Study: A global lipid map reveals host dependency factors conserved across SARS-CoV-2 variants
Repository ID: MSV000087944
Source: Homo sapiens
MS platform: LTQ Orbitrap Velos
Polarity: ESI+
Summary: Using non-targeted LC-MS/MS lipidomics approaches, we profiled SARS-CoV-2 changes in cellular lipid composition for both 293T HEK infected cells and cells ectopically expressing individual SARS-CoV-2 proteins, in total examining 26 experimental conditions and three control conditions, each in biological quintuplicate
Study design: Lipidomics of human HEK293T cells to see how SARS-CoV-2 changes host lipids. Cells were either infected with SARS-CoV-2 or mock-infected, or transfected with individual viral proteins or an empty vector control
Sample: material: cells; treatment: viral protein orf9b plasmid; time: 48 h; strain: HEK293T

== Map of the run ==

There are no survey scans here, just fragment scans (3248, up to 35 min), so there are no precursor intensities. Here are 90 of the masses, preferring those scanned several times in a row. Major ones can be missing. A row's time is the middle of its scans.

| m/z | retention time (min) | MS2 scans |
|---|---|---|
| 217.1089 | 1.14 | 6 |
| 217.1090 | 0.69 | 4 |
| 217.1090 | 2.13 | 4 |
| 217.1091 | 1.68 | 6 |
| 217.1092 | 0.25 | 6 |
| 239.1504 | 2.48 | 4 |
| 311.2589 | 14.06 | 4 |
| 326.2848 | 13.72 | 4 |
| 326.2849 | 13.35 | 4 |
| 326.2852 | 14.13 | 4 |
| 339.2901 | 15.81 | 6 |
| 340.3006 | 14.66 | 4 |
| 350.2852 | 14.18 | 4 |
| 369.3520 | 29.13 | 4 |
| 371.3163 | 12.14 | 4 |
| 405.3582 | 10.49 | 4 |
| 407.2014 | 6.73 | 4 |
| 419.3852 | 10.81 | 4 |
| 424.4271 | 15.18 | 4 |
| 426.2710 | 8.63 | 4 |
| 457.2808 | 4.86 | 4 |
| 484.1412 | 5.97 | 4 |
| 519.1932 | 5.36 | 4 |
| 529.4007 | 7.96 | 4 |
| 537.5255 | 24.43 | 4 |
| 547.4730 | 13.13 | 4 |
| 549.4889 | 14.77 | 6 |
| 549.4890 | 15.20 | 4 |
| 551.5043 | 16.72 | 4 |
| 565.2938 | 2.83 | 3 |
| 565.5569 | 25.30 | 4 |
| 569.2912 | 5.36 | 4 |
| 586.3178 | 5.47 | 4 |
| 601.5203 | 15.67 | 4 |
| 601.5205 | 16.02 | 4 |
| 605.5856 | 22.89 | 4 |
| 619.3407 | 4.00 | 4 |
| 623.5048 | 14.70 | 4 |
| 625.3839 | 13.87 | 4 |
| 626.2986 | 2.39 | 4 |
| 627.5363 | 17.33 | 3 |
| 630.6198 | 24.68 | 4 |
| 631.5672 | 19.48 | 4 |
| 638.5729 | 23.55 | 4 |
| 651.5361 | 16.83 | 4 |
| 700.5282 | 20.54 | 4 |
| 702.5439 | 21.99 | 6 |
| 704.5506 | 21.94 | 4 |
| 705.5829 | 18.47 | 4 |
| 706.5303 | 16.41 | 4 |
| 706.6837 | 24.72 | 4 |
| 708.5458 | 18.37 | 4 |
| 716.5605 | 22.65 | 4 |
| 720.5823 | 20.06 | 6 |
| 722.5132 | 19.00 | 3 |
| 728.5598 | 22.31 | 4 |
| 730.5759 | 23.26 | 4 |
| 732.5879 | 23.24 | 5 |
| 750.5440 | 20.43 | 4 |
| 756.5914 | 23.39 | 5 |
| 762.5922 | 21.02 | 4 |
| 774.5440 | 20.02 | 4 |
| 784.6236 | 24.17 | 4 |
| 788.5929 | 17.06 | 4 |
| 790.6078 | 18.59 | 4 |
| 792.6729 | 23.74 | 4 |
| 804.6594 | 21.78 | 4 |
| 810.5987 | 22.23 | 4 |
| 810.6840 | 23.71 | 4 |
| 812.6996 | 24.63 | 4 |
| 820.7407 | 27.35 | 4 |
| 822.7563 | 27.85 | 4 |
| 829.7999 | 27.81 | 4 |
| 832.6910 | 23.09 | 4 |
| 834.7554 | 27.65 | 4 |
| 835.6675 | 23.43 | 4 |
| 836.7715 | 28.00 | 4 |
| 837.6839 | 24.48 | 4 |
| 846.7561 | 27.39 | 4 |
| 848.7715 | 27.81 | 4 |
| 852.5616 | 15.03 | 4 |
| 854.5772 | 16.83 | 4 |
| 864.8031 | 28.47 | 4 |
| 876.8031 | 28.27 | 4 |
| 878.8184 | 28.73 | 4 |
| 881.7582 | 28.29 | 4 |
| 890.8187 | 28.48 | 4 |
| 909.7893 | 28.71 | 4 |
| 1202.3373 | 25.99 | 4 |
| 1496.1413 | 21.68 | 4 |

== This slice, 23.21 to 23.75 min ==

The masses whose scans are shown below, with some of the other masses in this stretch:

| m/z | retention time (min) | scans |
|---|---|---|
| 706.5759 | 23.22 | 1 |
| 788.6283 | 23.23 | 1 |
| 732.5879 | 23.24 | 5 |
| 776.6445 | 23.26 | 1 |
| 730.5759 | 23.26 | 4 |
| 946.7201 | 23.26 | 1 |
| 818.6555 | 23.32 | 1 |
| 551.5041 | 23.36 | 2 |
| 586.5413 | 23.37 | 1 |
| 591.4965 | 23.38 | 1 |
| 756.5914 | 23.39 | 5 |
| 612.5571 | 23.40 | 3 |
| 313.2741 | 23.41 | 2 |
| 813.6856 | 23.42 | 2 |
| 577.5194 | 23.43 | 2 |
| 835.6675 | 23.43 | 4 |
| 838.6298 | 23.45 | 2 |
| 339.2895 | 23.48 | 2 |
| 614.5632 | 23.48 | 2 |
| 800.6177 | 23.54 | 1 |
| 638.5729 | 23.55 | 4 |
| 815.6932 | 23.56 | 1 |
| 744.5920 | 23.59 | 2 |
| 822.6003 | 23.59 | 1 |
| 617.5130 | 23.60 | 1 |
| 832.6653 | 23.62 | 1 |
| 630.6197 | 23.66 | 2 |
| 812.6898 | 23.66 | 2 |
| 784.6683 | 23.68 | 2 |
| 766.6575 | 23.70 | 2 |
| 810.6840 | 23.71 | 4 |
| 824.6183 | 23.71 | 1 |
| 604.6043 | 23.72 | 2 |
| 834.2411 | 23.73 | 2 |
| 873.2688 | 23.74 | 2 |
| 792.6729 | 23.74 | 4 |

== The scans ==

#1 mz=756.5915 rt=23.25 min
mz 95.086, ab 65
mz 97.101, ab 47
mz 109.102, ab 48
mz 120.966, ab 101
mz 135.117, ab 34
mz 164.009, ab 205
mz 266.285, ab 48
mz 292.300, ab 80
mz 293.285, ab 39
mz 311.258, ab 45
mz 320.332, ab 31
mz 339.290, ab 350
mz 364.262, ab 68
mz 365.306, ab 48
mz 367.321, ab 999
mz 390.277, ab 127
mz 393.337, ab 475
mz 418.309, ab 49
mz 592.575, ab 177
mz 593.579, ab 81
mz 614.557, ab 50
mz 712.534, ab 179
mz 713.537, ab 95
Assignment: Ion formula C43H83NO7P+; adduct and structure open. (p = 0.98). Likely class: Glycerophospholipids.
Fragment ions:
95.086 C7H11+
97.101 C7H13+
109.102 C8H13+
266.285 C18H36N+
292.300 C20H38N+
311.258 C19H35O3+
339.290 C21H39O3+
364.262 C18H39NO4P+
365.306 C23H41O3+
367.321 C23H43O3+
390.277 C20H41NO4P+
393.337 C25H45O3+
418.309 C22H45NO4P+

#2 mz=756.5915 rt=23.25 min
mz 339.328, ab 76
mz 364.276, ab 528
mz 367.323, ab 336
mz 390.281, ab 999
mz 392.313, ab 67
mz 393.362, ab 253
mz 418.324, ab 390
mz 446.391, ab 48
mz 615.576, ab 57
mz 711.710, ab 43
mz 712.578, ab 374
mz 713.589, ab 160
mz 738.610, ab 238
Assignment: Ion formula probably C43H83NO7P+. A better scan would help confirm this. (p = 0.79).
Fragment ions:
367.323 C26H41N+•
390.281 C27H36NO+
713.589 C42H82O6P+ loss of HNCO

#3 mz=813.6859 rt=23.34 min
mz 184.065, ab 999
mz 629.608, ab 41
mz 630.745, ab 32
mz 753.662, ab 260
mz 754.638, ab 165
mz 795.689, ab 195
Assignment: Probably SM 42:2;O2, C47H93N2O6P, as [M+H]+. (p = 0.78)

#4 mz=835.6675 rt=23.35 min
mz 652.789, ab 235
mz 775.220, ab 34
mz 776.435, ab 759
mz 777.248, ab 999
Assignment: Appears at about the same time as scan 3, and together they fit one molecule, C47H93N2O6P, as [M+H]+ there and [M+Na]+ here. The ion is then C47H93N2NaO6P+.

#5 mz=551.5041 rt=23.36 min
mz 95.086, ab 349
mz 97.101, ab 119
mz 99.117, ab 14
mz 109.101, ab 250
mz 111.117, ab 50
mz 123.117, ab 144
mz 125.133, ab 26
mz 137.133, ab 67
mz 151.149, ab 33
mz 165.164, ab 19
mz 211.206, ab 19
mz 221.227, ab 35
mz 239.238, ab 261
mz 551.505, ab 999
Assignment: Ion formula C35H67O4+; adduct and structure open. (p = 1.00). Likely class: Glycerolipids.
Fragment ions:
95.086 C7H11+
97.101 C7H13+
109.101 C8H13+
111.117 C8H15+
123.117 C9H15+
125.133 C9H17+
137.133 C10H17+
151.149 C11H19+
165.164 C12H21+
211.206 C14H27O+
221.227 C16H29+
239.238 C16H31O+
551.505 C35H67O4+ precursor

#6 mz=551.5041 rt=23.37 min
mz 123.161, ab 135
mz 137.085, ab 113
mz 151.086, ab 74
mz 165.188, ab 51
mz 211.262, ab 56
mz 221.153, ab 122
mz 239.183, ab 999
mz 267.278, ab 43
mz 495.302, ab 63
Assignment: Ion formula C35H67O4+; adduct and structure open. A better scan would help confirm this. Some main peaks are unassigned, so the spectrum may be mixed.

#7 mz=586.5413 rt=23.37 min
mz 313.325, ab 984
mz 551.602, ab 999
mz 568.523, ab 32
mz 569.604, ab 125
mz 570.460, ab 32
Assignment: Ion formula probably C35H72NO5+. Some main peaks are unassigned, so the spectrum may be mixed.

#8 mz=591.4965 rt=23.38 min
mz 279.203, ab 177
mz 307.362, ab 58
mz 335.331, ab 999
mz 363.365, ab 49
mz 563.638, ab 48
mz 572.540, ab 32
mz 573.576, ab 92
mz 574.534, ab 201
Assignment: Ion formula probably C35H68NaO5+. This ion alone may not settle the call. (p = 0.76).
Fragment ions:
335.331 C23H43O+

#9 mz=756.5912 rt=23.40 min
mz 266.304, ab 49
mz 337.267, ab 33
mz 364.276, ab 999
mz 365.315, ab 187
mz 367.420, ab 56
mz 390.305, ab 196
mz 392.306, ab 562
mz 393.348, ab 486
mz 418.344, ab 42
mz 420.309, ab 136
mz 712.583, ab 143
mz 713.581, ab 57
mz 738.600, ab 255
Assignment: Ion formula probably C43H83NO7P+. (p = 0.72).
Fragment ions:
418.344 C23H49NO3P+

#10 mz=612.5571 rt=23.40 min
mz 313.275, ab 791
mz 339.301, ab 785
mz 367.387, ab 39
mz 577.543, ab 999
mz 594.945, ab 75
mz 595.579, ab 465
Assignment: Ion formula C37H74NO5+; adduct and structure open. (p = 0.99).
Fragment ions:
313.275 C19H37O3+

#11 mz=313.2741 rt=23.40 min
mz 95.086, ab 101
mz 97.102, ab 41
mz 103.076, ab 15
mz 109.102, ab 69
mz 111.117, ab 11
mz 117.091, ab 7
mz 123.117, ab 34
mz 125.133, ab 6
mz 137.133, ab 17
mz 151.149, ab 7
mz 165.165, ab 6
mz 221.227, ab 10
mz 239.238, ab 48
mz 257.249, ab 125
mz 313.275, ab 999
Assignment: Ion formula C19H37O3+; adduct and structure open. (p = 1.00). Likely class: Glycerolipids. Possibly formed in the source.
Fragment ions:
95.086 C7H11+
97.102 C7H13+
103.076 C5H11O2+
109.102 C8H13+
111.117 C8H15+
117.091 C6H13O2+
123.117 C9H15+
125.133 C9H17+
137.133 C10H17+
151.149 C11H19+
165.165 C12H21+
221.227 C16H29+ loss of C3H8O3
239.238 C16H31O+ loss of C3H6O2
257.249 C16H33O2+ loss of C3H4O
313.275 C19H37O3+ precursor

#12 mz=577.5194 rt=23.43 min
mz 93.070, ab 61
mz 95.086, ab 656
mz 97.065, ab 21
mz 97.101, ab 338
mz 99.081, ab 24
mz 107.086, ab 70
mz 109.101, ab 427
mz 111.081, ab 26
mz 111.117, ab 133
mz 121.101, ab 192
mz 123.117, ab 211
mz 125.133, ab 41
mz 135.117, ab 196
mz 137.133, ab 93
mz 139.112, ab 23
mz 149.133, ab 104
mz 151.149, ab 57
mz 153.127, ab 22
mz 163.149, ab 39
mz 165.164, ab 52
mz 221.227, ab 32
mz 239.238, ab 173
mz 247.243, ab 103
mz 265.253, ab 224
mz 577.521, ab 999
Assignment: Ion formula C37H69O4+; adduct and structure open. (p = 1.00).
Fragment ions:
93.070 C7H9+
95.086 C7H11+
97.101 C7H13+
107.086 C8H11+
109.101 C8H13+
111.117 C8H15+
121.101 C9H13+
123.117 C9H15+
125.133 C9H17+
135.117 C10H15+
137.133 C10H17+
149.133 C11H17+
151.149 C11H19+
163.149 C12H19+
165.164 C12H21+
221.227 C16H29+
239.238 C16H31O+
247.243 C18H31+
265.253 C18H33O+
577.521 C37H69O4+ precursor

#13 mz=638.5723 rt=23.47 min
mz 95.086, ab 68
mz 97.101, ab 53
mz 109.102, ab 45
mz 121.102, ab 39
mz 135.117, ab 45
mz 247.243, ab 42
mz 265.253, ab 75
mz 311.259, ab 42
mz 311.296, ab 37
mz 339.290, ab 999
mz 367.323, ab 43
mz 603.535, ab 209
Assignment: The fragments point to diacylglycerol: DG 18:1_18:1, C39H72O5, [M+NH4]+.
Fragment ions:
95.086 C7H11+
97.101 C7H13+
109.102 C8H13+
135.117 C10H15+
247.243 C18H31+
265.253 C18H33O+
311.259 C19H35O3+
339.290 C21H39O3+
603.535 C39H71O4+ loss of H2O + NH3

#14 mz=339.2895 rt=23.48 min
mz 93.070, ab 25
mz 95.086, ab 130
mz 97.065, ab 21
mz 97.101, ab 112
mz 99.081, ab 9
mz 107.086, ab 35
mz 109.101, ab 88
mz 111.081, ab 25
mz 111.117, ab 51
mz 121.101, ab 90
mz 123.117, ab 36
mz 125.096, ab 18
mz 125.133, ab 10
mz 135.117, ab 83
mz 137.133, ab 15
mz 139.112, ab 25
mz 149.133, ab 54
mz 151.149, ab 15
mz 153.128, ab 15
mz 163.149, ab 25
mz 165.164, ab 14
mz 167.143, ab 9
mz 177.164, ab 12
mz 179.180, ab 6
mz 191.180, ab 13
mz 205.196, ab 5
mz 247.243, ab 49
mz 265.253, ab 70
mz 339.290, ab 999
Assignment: Ion formula C21H39O3+; adduct and structure open. Possibly formed in the source. (p = 1.00).
Fragment ions:
93.070 C7H9+
95.086 C7H11+
97.065 C6H9O+
97.101 C7H13+
99.081 C6H11O+
107.086 C8H11+
109.101 C8H13+
111.081 C7H11O+
111.117 C8H15+
121.101 C9H13+
123.117 C9H15+
125.096 C8H13O+
125.133 C9H17+
135.117 C10H15+
137.133 C10H17+
139.112 C9H15O+
149.133 C11H17+
151.149 C11H19+
153.128 C10H17O+
163.149 C12H19+
165.164 C12H21+
167.143 C11H19O+
177.164 C13H21+
179.180 C13H23+
191.180 C14H23+
247.243 C18H31+ loss of C3H8O3
265.253 C18H33O+ loss of C3H6O2
339.290 C21H39O3+ precursor

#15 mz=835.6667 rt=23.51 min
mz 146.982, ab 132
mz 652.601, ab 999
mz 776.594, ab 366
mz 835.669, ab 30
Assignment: Comes out with scan 3, and together they fit one molecule, C47H93N2O6P, as [M+H]+ there and [M+Na]+ here. Lipid SM 42:2;O2 (C47H93N2O6P, [M+Na]+); chains and positions are not fixed. (p = 0.95).
Fragment ions:
146.982 C2H5NaO4P+
652.601 C42H79NNaO2+
776.594 C44H84NNaO6P+ loss of C3H9N
835.669 C47H93N2NaO6P+ precursor

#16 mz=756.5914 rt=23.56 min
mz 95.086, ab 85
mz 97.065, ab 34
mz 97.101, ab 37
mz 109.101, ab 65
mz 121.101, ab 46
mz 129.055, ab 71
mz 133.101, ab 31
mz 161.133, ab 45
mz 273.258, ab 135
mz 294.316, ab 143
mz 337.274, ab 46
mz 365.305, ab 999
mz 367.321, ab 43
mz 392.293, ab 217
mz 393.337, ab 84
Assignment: Ion formula C43H83NO7P+; adduct and structure open. (p = 1.00). Likely class: Glycerophospholipids.
Fragment ions:
95.086 C7H11+
109.101 C8H13+
121.101 C9H13+
129.055 C6H9O3+
161.133 C12H17+
273.258 C20H33+
294.316 C20H40N+
337.274 C21H37O3+
365.305 C23H41O3+
367.321 C23H43O3+
392.293 C20H43NO4P+
393.337 C25H45O3+

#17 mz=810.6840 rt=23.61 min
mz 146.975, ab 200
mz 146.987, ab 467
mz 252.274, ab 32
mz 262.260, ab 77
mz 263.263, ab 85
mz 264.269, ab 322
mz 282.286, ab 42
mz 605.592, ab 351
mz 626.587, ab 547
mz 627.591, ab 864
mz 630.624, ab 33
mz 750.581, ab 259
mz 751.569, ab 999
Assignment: Fragments are those of a hexosylceramide. Mass fits HexCer 18:1;O2/24:1, C48H91NO8, as [M+H]+.
Fragment ions:
264.269 C18H34N+

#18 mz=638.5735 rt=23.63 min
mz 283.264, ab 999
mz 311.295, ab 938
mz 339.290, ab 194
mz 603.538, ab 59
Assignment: C39H76NO5+; most likely C39H72O5 as [M+NH4]+. No structure assigned. (p = 0.99). Likely class: Glycerolipids.
Fragment ions:
283.264 C18H35O2+
311.295 C20H39O2+
339.290 C21H39O3+
603.538 C39H71O4+ loss of H2O + NH3

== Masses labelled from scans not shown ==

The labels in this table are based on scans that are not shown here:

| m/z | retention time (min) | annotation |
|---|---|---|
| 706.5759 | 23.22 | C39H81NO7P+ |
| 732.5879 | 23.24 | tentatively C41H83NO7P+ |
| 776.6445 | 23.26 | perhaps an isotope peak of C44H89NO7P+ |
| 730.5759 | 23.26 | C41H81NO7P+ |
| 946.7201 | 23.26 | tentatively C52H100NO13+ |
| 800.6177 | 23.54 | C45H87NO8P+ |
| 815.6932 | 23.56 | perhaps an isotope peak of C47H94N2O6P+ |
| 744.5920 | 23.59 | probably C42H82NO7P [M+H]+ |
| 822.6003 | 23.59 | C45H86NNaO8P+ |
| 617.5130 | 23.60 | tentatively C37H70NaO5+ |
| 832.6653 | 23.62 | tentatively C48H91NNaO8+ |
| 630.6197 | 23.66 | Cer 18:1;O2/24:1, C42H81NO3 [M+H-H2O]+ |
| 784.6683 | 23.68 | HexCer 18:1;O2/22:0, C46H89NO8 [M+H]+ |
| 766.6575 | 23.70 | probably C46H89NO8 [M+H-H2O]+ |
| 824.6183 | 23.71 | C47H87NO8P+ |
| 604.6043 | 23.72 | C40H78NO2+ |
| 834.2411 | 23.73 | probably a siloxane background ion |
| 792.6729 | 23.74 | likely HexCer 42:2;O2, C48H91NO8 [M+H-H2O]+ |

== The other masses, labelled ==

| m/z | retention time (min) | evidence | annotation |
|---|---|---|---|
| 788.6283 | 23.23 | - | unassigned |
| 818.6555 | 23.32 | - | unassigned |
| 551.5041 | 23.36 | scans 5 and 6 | C35H67O4+ |
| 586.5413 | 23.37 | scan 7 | tentatively C35H72NO5+ (the spectrum may be mixed) |
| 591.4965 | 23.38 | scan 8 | tentatively C35H68NaO5+ |
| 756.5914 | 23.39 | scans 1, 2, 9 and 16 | C43H83NO7P+ |
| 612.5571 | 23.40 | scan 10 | C37H74NO5+ |
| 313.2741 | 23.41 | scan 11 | C19H37O3+ |
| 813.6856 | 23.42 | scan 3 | likely SM 42:2;O2, C47H93N2O6P [M+H]+ |
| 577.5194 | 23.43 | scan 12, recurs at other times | C37H69O4+ (perhaps background, or a peak's tail) |
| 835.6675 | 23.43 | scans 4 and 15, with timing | probably [M+Na]+ of the molecule that gives 813.6856 (likely SM 42:2;O2) |
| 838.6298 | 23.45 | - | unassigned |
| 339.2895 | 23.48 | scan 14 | C21H39O3+ |
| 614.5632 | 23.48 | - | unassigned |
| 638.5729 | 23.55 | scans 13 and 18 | DG 18:1_18:1, C39H72O5 [M+NH4]+ |
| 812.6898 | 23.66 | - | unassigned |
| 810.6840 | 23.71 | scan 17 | HexCer 18:1;O2/24:1, C48H91NO8 [M+H]+ |
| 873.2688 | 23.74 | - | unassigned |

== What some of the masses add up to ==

- At 23.42 min, 2 masses probably come from one molecule, likely SM 42:2;O2 (C47H93N2O6P): 813.6856 [M+H]+ and 835.6675 [M+Na]+.